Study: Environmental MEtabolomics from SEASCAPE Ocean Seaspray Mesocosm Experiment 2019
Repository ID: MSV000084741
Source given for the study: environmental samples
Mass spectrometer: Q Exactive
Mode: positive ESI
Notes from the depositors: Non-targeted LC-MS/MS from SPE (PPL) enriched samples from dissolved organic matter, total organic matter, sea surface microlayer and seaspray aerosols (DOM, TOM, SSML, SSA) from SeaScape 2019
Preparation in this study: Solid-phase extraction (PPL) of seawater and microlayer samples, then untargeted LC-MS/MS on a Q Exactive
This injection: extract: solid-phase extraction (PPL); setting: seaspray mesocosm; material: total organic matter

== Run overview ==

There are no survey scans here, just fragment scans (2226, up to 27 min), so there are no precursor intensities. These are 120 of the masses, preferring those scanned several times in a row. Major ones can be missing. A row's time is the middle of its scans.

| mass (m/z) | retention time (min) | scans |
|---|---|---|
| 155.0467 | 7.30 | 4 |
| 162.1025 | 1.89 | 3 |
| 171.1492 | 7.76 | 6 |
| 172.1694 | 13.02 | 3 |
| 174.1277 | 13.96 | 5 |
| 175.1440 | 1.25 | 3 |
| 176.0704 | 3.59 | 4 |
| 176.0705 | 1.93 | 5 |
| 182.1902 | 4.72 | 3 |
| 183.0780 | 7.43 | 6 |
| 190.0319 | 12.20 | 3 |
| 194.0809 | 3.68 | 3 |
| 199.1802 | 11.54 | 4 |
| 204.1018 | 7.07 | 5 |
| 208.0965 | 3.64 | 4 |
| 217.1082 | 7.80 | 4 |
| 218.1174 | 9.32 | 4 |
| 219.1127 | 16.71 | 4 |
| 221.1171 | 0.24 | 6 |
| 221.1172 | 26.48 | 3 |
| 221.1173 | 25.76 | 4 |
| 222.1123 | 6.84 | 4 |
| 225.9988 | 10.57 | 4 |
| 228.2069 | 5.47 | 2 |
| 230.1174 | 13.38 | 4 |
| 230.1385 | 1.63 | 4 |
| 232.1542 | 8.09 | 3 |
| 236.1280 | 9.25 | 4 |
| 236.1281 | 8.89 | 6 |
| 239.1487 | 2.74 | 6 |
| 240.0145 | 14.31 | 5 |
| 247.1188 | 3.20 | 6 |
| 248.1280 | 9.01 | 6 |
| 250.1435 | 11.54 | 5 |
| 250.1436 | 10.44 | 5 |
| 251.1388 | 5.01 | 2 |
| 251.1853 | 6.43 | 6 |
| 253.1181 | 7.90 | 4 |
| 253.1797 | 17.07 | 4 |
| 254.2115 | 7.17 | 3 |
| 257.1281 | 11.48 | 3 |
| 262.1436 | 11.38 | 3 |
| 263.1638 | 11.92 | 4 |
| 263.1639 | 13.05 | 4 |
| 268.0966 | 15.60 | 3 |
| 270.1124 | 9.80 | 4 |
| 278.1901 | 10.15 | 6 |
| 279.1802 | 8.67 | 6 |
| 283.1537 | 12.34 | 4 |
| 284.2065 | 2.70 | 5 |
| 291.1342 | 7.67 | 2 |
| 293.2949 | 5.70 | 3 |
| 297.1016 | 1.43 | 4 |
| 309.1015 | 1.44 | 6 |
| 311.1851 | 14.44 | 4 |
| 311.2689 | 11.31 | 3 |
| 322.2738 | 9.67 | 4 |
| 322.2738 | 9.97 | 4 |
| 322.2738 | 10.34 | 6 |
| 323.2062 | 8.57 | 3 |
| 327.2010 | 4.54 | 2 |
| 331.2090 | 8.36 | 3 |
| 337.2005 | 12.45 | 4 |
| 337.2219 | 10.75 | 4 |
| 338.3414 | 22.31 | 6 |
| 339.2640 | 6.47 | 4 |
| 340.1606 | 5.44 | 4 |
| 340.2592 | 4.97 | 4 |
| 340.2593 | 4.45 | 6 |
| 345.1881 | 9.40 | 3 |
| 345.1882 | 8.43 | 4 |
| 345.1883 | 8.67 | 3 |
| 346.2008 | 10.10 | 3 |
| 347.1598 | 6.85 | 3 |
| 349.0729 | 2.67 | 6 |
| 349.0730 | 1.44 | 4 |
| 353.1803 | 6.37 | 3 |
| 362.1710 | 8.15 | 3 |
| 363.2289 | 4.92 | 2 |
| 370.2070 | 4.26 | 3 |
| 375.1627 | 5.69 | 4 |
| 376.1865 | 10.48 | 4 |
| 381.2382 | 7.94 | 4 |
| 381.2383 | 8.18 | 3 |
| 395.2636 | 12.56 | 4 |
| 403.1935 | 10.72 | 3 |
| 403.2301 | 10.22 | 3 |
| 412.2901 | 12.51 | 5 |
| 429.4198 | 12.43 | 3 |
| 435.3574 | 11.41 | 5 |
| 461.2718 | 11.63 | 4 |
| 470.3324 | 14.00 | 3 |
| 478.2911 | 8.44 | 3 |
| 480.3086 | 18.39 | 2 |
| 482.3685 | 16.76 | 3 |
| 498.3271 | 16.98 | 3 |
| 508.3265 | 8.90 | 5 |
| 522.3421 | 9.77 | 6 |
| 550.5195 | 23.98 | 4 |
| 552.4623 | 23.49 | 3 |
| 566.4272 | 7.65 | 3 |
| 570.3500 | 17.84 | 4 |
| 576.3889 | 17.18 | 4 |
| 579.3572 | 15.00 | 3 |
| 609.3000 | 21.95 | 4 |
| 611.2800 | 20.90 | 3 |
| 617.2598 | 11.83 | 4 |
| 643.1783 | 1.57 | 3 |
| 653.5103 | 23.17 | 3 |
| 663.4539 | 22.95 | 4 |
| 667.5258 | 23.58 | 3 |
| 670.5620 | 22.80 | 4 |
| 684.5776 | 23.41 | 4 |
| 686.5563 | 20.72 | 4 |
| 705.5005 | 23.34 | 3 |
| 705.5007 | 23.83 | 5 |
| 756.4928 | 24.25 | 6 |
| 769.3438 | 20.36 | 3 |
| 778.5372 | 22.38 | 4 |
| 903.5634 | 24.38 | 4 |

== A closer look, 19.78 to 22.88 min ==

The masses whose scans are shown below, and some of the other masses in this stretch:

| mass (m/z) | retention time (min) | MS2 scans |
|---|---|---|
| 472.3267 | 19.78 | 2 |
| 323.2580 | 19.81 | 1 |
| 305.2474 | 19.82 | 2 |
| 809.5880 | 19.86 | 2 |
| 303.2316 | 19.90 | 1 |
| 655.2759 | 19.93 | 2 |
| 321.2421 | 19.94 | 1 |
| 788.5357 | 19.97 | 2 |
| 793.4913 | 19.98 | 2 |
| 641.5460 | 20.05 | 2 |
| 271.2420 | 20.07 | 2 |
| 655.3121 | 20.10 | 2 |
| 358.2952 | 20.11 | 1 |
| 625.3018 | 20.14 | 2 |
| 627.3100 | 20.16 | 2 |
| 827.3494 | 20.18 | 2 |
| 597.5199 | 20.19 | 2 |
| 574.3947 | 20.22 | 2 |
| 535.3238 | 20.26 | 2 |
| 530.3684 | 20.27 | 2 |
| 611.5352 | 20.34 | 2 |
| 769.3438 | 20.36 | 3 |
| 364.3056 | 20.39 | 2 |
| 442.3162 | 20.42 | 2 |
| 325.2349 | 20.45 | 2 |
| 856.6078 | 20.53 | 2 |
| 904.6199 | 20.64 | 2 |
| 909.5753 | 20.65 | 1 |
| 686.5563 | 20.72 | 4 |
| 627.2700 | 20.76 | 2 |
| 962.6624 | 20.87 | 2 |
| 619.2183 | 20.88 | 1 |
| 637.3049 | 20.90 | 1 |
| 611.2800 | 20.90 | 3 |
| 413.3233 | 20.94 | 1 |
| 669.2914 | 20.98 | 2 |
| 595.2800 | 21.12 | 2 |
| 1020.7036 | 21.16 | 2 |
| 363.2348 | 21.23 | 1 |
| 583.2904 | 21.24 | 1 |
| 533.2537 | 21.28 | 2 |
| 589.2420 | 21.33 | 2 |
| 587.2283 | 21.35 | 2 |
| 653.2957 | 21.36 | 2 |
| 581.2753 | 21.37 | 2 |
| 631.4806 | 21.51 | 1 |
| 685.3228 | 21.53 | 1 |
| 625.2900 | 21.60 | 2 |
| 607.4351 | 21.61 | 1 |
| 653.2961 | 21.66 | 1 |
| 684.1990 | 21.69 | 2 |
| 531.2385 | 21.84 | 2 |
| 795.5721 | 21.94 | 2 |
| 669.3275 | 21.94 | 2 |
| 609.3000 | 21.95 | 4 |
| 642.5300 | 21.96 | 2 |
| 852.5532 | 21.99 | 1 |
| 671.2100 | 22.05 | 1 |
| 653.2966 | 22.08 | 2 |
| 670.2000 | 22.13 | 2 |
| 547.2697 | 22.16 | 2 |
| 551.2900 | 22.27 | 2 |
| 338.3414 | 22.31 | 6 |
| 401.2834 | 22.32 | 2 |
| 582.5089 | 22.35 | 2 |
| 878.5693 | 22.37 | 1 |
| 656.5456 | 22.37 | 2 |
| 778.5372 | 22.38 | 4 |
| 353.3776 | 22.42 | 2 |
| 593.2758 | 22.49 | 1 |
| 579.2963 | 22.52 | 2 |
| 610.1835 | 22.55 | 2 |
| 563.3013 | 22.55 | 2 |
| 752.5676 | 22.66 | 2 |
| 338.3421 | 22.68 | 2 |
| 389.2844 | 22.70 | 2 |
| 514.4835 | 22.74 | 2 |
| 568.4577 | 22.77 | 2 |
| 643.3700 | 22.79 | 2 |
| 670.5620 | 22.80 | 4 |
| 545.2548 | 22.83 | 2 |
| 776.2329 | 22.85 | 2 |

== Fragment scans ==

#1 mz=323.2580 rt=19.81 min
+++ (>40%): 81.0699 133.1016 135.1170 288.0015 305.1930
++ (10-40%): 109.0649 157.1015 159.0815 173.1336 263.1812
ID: Best ion formula, uncertain: C20H35O3+.

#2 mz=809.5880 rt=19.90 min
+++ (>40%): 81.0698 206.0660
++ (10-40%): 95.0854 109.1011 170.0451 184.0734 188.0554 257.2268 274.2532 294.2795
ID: Low-mass fragments fit 170.0451 C7H8NO4+, 109.1011 C8H13+, 95.0854 C7H11+, 81.0698 C6H9+. Formula: undetermined. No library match.

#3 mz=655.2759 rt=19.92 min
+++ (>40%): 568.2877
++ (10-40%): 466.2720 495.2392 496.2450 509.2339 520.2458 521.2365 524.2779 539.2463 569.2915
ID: Best ion formula, uncertain: C36H39N4O8+. A better scan would help confirm this.

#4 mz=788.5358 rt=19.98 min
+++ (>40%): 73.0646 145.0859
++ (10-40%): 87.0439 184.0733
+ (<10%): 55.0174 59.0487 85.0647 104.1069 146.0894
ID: Low-mass fragments fit 145.0859 C7H13O3+, 104.1069 C5H14NO+, 87.0439 C4H7O2+, 73.0646 C4H9O+. Formula: undetermined. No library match.

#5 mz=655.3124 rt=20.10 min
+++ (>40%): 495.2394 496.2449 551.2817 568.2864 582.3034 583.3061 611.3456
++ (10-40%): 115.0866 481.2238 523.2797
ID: Low-mass fragments fit 115.0866 C5H11N2O+. Formula: undetermined. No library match.

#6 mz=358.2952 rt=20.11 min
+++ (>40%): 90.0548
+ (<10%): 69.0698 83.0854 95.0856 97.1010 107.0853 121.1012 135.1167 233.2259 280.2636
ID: Composition C20H40NO4+; not identified further. (p = 1.00). Class: Carboxylic acids and derivatives.
Peak formulas, by exact mass: 69.0698 = C5H9+ | 83.0854 = C6H11+ | 90.0548 = C3H8NO2+ | 95.0856 = C7H11+ | 97.1010 = C7H13+ | 121.1012 = C9H13+ | 135.1167 = C10H15+ | 280.2636 = C18H34NO+ (C2H6O3 lost)

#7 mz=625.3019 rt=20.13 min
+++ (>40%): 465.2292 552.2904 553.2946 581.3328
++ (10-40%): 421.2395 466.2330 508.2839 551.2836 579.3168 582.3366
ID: Best ion formula, uncertain: C36H41N4O6+. A better scan would help confirm this.

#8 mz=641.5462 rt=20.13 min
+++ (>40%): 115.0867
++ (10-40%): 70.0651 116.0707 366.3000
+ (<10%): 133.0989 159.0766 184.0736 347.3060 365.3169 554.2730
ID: Ion C37H73N2O6+, likely [M+H]+ of C37H72N2O6; structure open. (p = 0.88). Class: Carboxylic acids and derivatives.
Peak formulas, by exact mass: 70.0651 = C4H8N+ | 115.0867 = C5H11N2O+ | 116.0707 = C5H10NO2+ | 159.0766 = C6H11N2O3+ | 347.3060 = C22H39N2O+ | 365.3169 = C22H41N2O2+ | 366.3000 = C22H40NO3+
Structure candidates for C37H72N2O6 [M+H]+, most likely first: CC(C)CCCCCCCCCCCC(CC(=O)NC(CCCN)C(=O)O)OC(=O)CC(O)CCCCCCCCCC(C)C (in silico), p=0.12 | CC(C)CCCCCCCCCCCC(O)CC(=O)NC(CCCN)C(=O)OC(CCCCCCCCCC(C)C)CC(=O)O (in silico), p=0.04 | none of these, p=0.84

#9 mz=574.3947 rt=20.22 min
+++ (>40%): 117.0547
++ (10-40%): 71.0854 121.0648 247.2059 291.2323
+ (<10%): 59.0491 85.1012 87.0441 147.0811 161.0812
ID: Tentatively CCCCCCCCCc1ccc(OCCOCCOCCOCCOCCOCCOCC(=O)OC)cc1 or a related isomer (C30H52O9, [M+NH4]+). (p = 0.53).
Peak formulas, by exact mass: 59.0491 = C3H7O+ | 71.0854 = C5H11+ | 85.1012 = C6H13+ | 87.0441 = C4H7O2+ | 117.0547 = C5H9O3+ | 121.0648 = C8H9O+ | 147.0811 = C10H11O+ | 161.0812 = C7H13O4+ | 247.2059 = C17H27O+ | 291.2323 = C19H31O2+
Structure candidates for C30H52O9 [M+NH4]+, most likely first: CCCCCCCCCc1ccc(OCCOCCOCCOCCOCCOCCOCC(=O)OC)cc1, p=0.41 | CCCCCCCCCc1ccc(OCCOCCOCCOCCOCCOCCOCCC(=O)O)cc1, p=0.19 | none of these, p=0.40

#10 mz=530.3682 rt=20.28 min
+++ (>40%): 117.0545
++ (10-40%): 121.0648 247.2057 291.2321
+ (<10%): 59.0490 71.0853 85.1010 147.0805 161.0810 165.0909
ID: Tentatively CCCCCCCCCc1ccc(OCCOCCOCCOCCOCCOCC(=O)OC)cc1 or a related isomer (C28H48O8, [M+NH4]+). (p = 0.51).
Peak formulas, by exact mass: 59.0490 = C3H7O+ | 71.0853 = C5H11+ | 85.1010 = C6H13+ | 117.0545 = C5H9O3+ | 121.0648 = C8H9O+ | 147.0805 = C10H11O+ | 161.0810 = C7H13O4+ | 165.0909 = C10H13O2+ | 247.2057 = C17H27O+ | 291.2321 = C19H31O2+
Structure candidates for C28H48O8 [M+NH4]+, most likely first: CCCCCCCCCc1ccc(OCCOCCOCCOCCOCCOCC(=O)OC)cc1, p=0.27 | CCCCCCC(C)(C)c1ccc(OCCOCCOCCOCCOCCOCC(=O)OC)cc1 (in silico), p=0.09 | none of these, p=0.64

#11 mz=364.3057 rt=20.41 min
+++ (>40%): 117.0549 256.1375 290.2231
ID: Best ion formula, uncertain: C19H42NO5+. A better scan would help confirm this.

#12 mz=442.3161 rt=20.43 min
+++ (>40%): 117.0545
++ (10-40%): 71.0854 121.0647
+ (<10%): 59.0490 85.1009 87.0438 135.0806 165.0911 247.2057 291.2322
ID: Tentatively CCCCCCCCCc1ccc(OCCOCCOCCOCC(=O)OC)cc1 or a related isomer (C24H40O6, [M+NH4]+). (p = 0.52).
Peak formulas, by exact mass: 59.0490 = C3H7O+ | 71.0854 = C5H11+ | 85.1009 = C6H13+ | 87.0438 = C4H7O2+ | 117.0545 = C5H9O3+ | 121.0647 = C8H9O+ | 165.0911 = C10H13O2+ | 247.2057 = C17H27O+ (C7H17NO5 lost) | 291.2322 = C19H31O2+ (C5H13NO4 lost)
Structure candidates for C24H40O6 [M+NH4]+, most likely first: CCCCCCCCCc1ccc(OCCOCCOCCOCC(=O)OC)cc1, p=0.43 | CCCCCCC(C)(C)c1ccc(OCCOCCOCCOCC(=O)OC)cc1 (in silico), p=0.04 | none of these, p=0.53

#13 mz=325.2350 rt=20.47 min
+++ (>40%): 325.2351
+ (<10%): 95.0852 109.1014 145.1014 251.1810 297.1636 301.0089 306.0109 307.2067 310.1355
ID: Best ion formula, uncertain: C17H34NaO4+. A better scan would help confirm this.

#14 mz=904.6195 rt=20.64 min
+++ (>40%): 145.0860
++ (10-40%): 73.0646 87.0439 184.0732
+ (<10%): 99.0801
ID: Low-mass fragments fit 145.0860 C7H13O3+, 87.0439 C4H7O2+, 73.0646 C4H9O+. Formula: undetermined. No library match.

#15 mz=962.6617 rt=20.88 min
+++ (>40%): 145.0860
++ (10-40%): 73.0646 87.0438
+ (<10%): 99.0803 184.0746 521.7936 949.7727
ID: Low-mass fragments fit 145.0860 C7H13O3+, 87.0438 C4H7O2+, 73.0646 C4H9O+. Formula: undetermined. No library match.

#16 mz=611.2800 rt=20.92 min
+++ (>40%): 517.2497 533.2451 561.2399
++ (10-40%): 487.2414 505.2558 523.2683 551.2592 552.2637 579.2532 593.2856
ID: Precursor loses CH4O to 579.2532, C2H4O2 to 551.2592. Formula: undetermined. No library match.

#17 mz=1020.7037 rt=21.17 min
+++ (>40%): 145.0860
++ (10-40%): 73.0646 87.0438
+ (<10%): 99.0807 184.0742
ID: Low-mass fragments fit 145.0860 C7H13O3+, 99.0807 C6H11O+, 87.0438 C4H7O2+, 73.0646 C4H9O+. Formula: undetermined. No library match.

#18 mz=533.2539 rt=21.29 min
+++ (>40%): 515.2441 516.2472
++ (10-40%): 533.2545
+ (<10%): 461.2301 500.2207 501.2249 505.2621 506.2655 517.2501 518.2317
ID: Best ion formula, uncertain: C33H33N4O3+. (p = 0.60).
Peak formulas, by exact mass: 515.2441 = C33H31N4O2+ (H2O lost) | 533.2545 = precursor

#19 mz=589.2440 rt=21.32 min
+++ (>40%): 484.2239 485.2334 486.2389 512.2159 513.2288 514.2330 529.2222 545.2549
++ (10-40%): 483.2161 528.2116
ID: Precursor loses CO2 to 545.2549, C2H4O2 to 529.2222. Formula: undetermined. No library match.

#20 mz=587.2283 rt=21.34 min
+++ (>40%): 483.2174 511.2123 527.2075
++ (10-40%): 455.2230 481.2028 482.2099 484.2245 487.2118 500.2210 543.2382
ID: Best ion formula, uncertain: C35H31N4O5+. A better scan would help confirm this. (p = 0.73).
Peak formulas, by exact mass: 481.2028 = C32H25N4O+ (C3H6O4 lost) | 487.2118 = C31H27N4O2+ (C4H4O3 lost) | 500.2210 = C34H30NO3+ (CHN3O2 lost) | 511.2123 = C33H27N4O2+ (C2H4O3 lost) | 527.2075 = C33H27N4O3+ (C2H4O2 lost) | 543.2382 = C34H31N4O3+ (CO2 lost)
Structure candidates for C35H30N4O5 [M+H]+, most likely first: C=CC1=C(C)c2cc3[nH]c(c(C=CC(=O)O)c3C)c3c4nc(cc5[nH]c(cc1n2)c(C)c5C=C)C(C)=C4C(=O)C3C(=O)OC, p=0.27 | none of these, p=0.73

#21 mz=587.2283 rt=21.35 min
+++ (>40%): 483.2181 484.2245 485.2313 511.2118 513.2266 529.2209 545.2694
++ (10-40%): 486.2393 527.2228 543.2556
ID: Best ion formula, uncertain: C35H31N4O5+. A better scan would help confirm this.

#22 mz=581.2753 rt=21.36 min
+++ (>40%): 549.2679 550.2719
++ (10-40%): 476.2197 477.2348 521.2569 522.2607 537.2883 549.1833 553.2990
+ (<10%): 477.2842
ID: Best ion formula, uncertain: C34H37N4O5+. A better scan would help confirm this.

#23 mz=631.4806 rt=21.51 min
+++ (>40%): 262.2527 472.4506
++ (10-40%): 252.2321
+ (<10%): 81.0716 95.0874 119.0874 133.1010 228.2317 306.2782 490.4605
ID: Lipid PE-Cer 32:2;O2 (C34H67N2O6P, [M+H]+); chains and positions are not fixed. (p = 0.96).
Peak formulas, by exact mass: 133.1010 = C10H13+ | 228.2317 = C14H30NO+ | 252.2321 = C16H30NO+ | 262.2527 = C18H32N+ | 306.2782 = C20H36NO+ | 472.4506 = C32H58NO+ | 490.4605 = C32H60NO2+ (C2H8NO4P lost)

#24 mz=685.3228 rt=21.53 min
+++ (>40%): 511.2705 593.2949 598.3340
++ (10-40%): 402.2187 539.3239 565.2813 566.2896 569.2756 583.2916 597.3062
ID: Ranked ion formulas (unconfirmed): C39H49N4O3S2+, score 0.12. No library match.

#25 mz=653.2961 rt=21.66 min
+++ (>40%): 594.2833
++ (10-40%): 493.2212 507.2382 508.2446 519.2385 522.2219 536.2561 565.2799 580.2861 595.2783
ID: Best ion formula, uncertain: C37H41N4O7+. (p = 0.84).
Peak formulas, by exact mass: 493.2212 = C29H33O7+ (C8H8N4 lost) | 507.2382 = C31H31N4O3+ (C6H10O4 lost) | 508.2446 = C28H34N3O6+ (C9H7NO lost) | 522.2219 = C28H32N3O7+ (C9H9N lost) | 565.2799 = C34H37N4O4+ (C3H4O3 lost) | 595.2783 = C36H39N2O6+ (CH2N2O lost)

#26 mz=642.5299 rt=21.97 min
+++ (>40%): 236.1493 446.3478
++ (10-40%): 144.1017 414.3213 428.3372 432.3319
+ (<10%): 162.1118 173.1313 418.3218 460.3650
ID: DGTS 27:0, C37H71NO7, [M+H]+; DGTS or DGTA betaine lipid by its class-specific fragments.
Peak formulas, by exact mass: 144.1017 = C7H14NO2+ | 236.1493 = C10H22NO5+ | 414.3213 = C23H44NO5+ | 428.3372 = C24H46NO5+ | 432.3319 = C23H46NO6+ | 446.3478 = C24H48NO6+ (C13H24O lost)

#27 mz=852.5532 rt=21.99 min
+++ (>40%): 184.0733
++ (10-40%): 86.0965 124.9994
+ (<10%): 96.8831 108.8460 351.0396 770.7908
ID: Level 3: PC 42:11 | C50H78NO8P | [M+H]+.
Peak formulas, by exact mass: 86.0965 = C5H12N+ | 124.9994 = C2H6O4P+ | 184.0733 = C5H15NO4P+

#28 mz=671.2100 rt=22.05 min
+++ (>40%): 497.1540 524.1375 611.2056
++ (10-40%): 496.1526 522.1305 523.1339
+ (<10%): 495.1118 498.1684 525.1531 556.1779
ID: Ranked ion formulas (unconfirmed): C27H40N2NaO14S+, score 0.09. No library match.

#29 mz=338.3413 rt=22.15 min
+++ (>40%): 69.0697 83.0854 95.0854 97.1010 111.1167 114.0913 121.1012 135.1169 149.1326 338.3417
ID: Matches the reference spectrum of FA 22:1 amide: C22H43NO, ion [M+H]+.
Peak formulas, by exact mass: 69.0697 = C5H9+ | 83.0854 = C6H11+ | 95.0854 = C7H11+ | 97.1010 = C7H13+ | 111.1167 = C8H15+ | 114.0913 = C6H12NO+ | 121.1012 = C9H13+ | 135.1169 = C10H15+ | 149.1326 = C11H17+ | 338.3417 = precursor

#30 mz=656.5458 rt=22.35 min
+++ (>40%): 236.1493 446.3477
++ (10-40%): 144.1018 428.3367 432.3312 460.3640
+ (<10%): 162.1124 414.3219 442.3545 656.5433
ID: DGTS 28:0, C38H73NO7, [M+H]+; DGTS or DGTA betaine lipid by its class-specific fragments.
Peak formulas, by exact mass: 144.1018 = C7H14NO2+ | 162.1124 = C7H16NO3+ | 236.1493 = C10H22NO5+ | 414.3219 = C23H44NO5+ | 428.3367 = C24H46NO5+ | 432.3312 = C23H46NO6+ | 446.3477 = C24H48NO6+ | 460.3640 = C25H50NO6+ (C13H24O lost) | 656.5433 = precursor

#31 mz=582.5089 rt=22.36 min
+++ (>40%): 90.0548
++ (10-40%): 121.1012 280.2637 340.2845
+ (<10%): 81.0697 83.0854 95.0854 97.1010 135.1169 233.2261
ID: Composition C35H68NO5+; not identified further. (p = 1.00).
Peak formulas, by exact mass: 81.0697 = C6H9+ | 83.0854 = C6H11+ | 90.0548 = C3H8NO2+ | 95.0854 = C7H11+ | 97.1010 = C7H13+ | 121.1012 = C9H13+ | 135.1169 = C10H15+ | 233.2261 = C17H29+ | 280.2637 = C18H34NO+ | 340.2845 = C20H38NO3+

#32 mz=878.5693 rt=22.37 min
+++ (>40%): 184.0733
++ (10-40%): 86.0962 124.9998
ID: phosphatidylcholine; PC 44:12; C52H80NO8P; [M+H]+.
Peak formulas, by exact mass: 86.0962 = C5H12N+ | 124.9998 = C2H6O4P+ | 184.0733 = C5H15NO4P+

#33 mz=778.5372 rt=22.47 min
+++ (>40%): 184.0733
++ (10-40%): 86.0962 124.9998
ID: Level 3: PC 36:6 | C44H76NO8P | [M+H]+.
Peak formulas, by exact mass: 86.0962 = C5H12N+ | 124.9998 = C2H6O4P+ | 184.0733 = C5H15NO4P+

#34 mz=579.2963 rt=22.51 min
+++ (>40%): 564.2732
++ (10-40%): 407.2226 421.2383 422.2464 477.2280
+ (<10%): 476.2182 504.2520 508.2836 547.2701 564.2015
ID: Ion C35H39N4O4+, likely [M+H]+ of C35H38N4O4; structure open. (p = 0.94).
Peak formulas, by exact mass: 477.2280 = C30H29N4O2+ (C5H10O2 lost) | 504.2520 = C34H34NO3+ (CH5N3O lost) | 508.2836 = C34H38NO3+ (CHN3O lost) | 547.2701 = C34H35N4O3+ (CH4O lost) | 564.2732 = C34H36N4O4+•
Structure candidates for C35H38N4O4 [M+H]+, most likely first: CCC1=C(C)C2=NC1=CC1=C(C)C3=C(O)CC(=C4NC(=C(C)C5=NC(=C2)C(C(C)=O)=C5C)C(C)C4CCC(=O)OC)C3=N1, p=0.13 | CCC(O)=C1C2=NC(=C1C)C=C1NC(=C3CC(=O)C4=C(C)C(=CC5=NC(=C2)C(C)=C5CC)N=C34)C(CCC(=O)OC)C1C, p=0.06 | none of these, p=0.81

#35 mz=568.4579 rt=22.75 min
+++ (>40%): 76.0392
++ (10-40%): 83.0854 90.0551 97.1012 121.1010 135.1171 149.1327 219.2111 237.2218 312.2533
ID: Ion C33H62NO6+, likely [M+H]+ of C33H61NO6; structure open. (p = 0.97).
Peak formulas, by exact mass: 76.0392 = C2H6NO2+ | 83.0854 = C6H11+ | 90.0551 = C3H8NO2+ | 97.1012 = C7H13+ | 121.1010 = C9H13+ | 135.1171 = C10H15+ | 149.1327 = C11H17+ | 219.2111 = C16H27+ | 237.2218 = C16H29O+ | 312.2533 = C18H34NO3+

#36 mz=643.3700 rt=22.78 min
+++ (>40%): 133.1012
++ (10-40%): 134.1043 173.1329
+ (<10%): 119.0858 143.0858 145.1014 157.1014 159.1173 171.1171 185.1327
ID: Low-mass fragments fit 173.1329 C13H17+, 171.1171 C13H15+, 159.1173 C12H15+, 157.1014 C12H13+, 145.1014 C11H13+, 143.0858 C11H11+, 133.1012 C10H13+, 119.0858 C9H11+. Formula: undetermined. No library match.

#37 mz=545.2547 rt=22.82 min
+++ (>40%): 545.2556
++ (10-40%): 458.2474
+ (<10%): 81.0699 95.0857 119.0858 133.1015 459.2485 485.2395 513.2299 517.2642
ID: Low-mass fragments fit 133.1015 C10H13+, 119.0858 C9H11+, 95.0857 C7H11+, 81.0699 C6H9+. Ranked ion formulas (unconfirmed): C34H33N4O3+, score 0.09. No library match.

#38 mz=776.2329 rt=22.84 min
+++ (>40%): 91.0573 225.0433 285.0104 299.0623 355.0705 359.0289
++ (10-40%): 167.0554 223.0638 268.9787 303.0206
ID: Likely siloxane background ion. (p = 0.95)

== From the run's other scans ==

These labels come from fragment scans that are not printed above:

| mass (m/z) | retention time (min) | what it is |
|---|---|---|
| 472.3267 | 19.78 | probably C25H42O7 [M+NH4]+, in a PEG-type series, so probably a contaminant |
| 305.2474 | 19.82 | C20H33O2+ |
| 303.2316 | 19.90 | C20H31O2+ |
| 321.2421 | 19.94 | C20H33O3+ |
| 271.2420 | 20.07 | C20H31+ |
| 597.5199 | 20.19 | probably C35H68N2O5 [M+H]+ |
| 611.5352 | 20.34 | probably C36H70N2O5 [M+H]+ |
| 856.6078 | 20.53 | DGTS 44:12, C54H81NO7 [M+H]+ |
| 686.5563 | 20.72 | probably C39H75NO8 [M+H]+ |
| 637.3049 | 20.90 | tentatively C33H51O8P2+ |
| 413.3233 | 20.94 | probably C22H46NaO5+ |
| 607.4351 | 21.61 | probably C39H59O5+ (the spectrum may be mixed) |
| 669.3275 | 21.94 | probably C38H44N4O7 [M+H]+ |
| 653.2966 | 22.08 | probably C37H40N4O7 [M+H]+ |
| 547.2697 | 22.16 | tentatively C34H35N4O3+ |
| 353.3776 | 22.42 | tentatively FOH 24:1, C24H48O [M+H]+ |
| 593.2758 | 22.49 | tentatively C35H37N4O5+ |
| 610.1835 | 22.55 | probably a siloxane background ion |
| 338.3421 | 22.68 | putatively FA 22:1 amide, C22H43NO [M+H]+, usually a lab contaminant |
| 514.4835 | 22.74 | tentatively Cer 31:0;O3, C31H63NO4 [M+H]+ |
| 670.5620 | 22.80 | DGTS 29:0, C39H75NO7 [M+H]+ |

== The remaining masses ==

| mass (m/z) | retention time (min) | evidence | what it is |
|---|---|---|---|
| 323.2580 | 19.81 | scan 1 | tentatively C20H35O3+ |
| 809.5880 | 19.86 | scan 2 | unassigned |
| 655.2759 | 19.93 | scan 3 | tentatively C36H39N4O8+ |
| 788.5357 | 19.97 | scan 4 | unassigned |
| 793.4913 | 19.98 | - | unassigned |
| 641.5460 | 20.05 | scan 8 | probably C37H72N2O6 [M+H]+ |
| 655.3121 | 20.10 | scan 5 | unassigned |
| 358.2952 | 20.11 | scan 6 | C20H40NO4+ |
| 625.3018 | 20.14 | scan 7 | tentatively C36H41N4O6+ |
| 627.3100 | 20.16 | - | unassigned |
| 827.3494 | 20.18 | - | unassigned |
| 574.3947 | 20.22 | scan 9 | tentatively CCCCCCCCCc1ccc(OCCOCCOCCOCCOCCOCCOCC(=O)OC)cc1 or an isomer, C30H52O9 [M+NH4]+, usually a lab contaminant |
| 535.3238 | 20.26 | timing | probably [M+Na]+ of the molecule that gives 530.3684 (tentatively CCCCCCCCCc1ccc(OCCOCCOCCOCCOCCOCC(=O)OC)cc1 or an isomer), usually a lab contaminant |
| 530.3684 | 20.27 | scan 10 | tentatively CCCCCCCCCc1ccc(OCCOCCOCCOCCOCCOCC(=O)OC)cc1 or an isomer, C28H48O8 [M+NH4]+, usually a lab contaminant |
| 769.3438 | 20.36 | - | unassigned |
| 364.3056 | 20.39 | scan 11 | tentatively C19H42NO5+ |
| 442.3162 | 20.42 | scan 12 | tentatively CCCCCCCCCc1ccc(OCCOCCOCCOCC(=O)OC)cc1 or an isomer, C24H40O6 [M+NH4]+, usually a lab contaminant |
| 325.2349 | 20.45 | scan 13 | tentatively C17H34NaO4+ |
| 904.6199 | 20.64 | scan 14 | unassigned |
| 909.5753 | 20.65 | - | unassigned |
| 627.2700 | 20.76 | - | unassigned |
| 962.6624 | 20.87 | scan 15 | unassigned |
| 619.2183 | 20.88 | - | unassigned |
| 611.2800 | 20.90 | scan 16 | unassigned |
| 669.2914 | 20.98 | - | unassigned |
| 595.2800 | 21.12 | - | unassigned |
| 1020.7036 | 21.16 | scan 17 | unassigned |
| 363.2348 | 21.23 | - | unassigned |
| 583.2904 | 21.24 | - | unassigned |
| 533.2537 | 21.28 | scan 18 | tentatively C33H33N4O3+ |
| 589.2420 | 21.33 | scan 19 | unassigned |
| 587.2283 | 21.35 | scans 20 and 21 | tentatively C35H31N4O5+ |
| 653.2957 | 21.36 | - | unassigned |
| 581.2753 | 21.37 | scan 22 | tentatively C34H37N4O5+ |
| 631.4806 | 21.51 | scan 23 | PE-Cer 32:2;O2, C34H67N2O6P [M+H]+ |
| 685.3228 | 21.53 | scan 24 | unassigned |
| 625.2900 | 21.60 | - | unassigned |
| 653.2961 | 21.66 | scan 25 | tentatively C37H41N4O7+ |
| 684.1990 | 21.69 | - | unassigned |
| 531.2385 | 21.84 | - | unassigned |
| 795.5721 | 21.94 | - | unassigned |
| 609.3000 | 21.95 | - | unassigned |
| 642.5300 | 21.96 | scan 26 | DGTS 27:0, C37H71NO7 [M+H]+ |
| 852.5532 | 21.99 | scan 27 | PC 42:11, C50H78NO8P [M+H]+ |
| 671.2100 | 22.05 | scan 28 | unassigned |
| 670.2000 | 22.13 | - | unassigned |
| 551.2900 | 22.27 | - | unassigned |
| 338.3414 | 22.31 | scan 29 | putatively FA 22:1 amide, C22H43NO [M+H]+, usually a lab contaminant |
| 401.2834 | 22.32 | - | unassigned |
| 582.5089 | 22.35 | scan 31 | C35H68NO5+ |
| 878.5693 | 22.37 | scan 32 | PC 44:12, C52H80NO8P [M+H]+ |
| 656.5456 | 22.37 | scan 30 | DGTS 28:0, C38H73NO7 [M+H]+ |
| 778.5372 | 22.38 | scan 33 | PC 36:6, C44H76NO8P [M+H]+ |
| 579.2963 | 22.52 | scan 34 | probably C35H38N4O4 [M+H]+ |
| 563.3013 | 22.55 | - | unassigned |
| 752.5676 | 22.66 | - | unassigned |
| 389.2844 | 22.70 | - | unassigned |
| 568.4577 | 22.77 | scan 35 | probably C33H61NO6 [M+H]+ |
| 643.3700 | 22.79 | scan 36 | unassigned |
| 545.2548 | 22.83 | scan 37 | unassigned |
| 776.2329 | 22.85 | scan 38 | probably a siloxane background ion |

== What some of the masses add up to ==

- At 20.27 min, 2 masses probably come from one molecule, tentatively CCCCCCCCCc1ccc(OCCOCCOCCOCCOCCOCC(=O)OC)cc1 or an isomer (C28H48O8), usually a lab contaminant: 530.3684 [M+NH4]+ and 535.3238 [M+Na]+.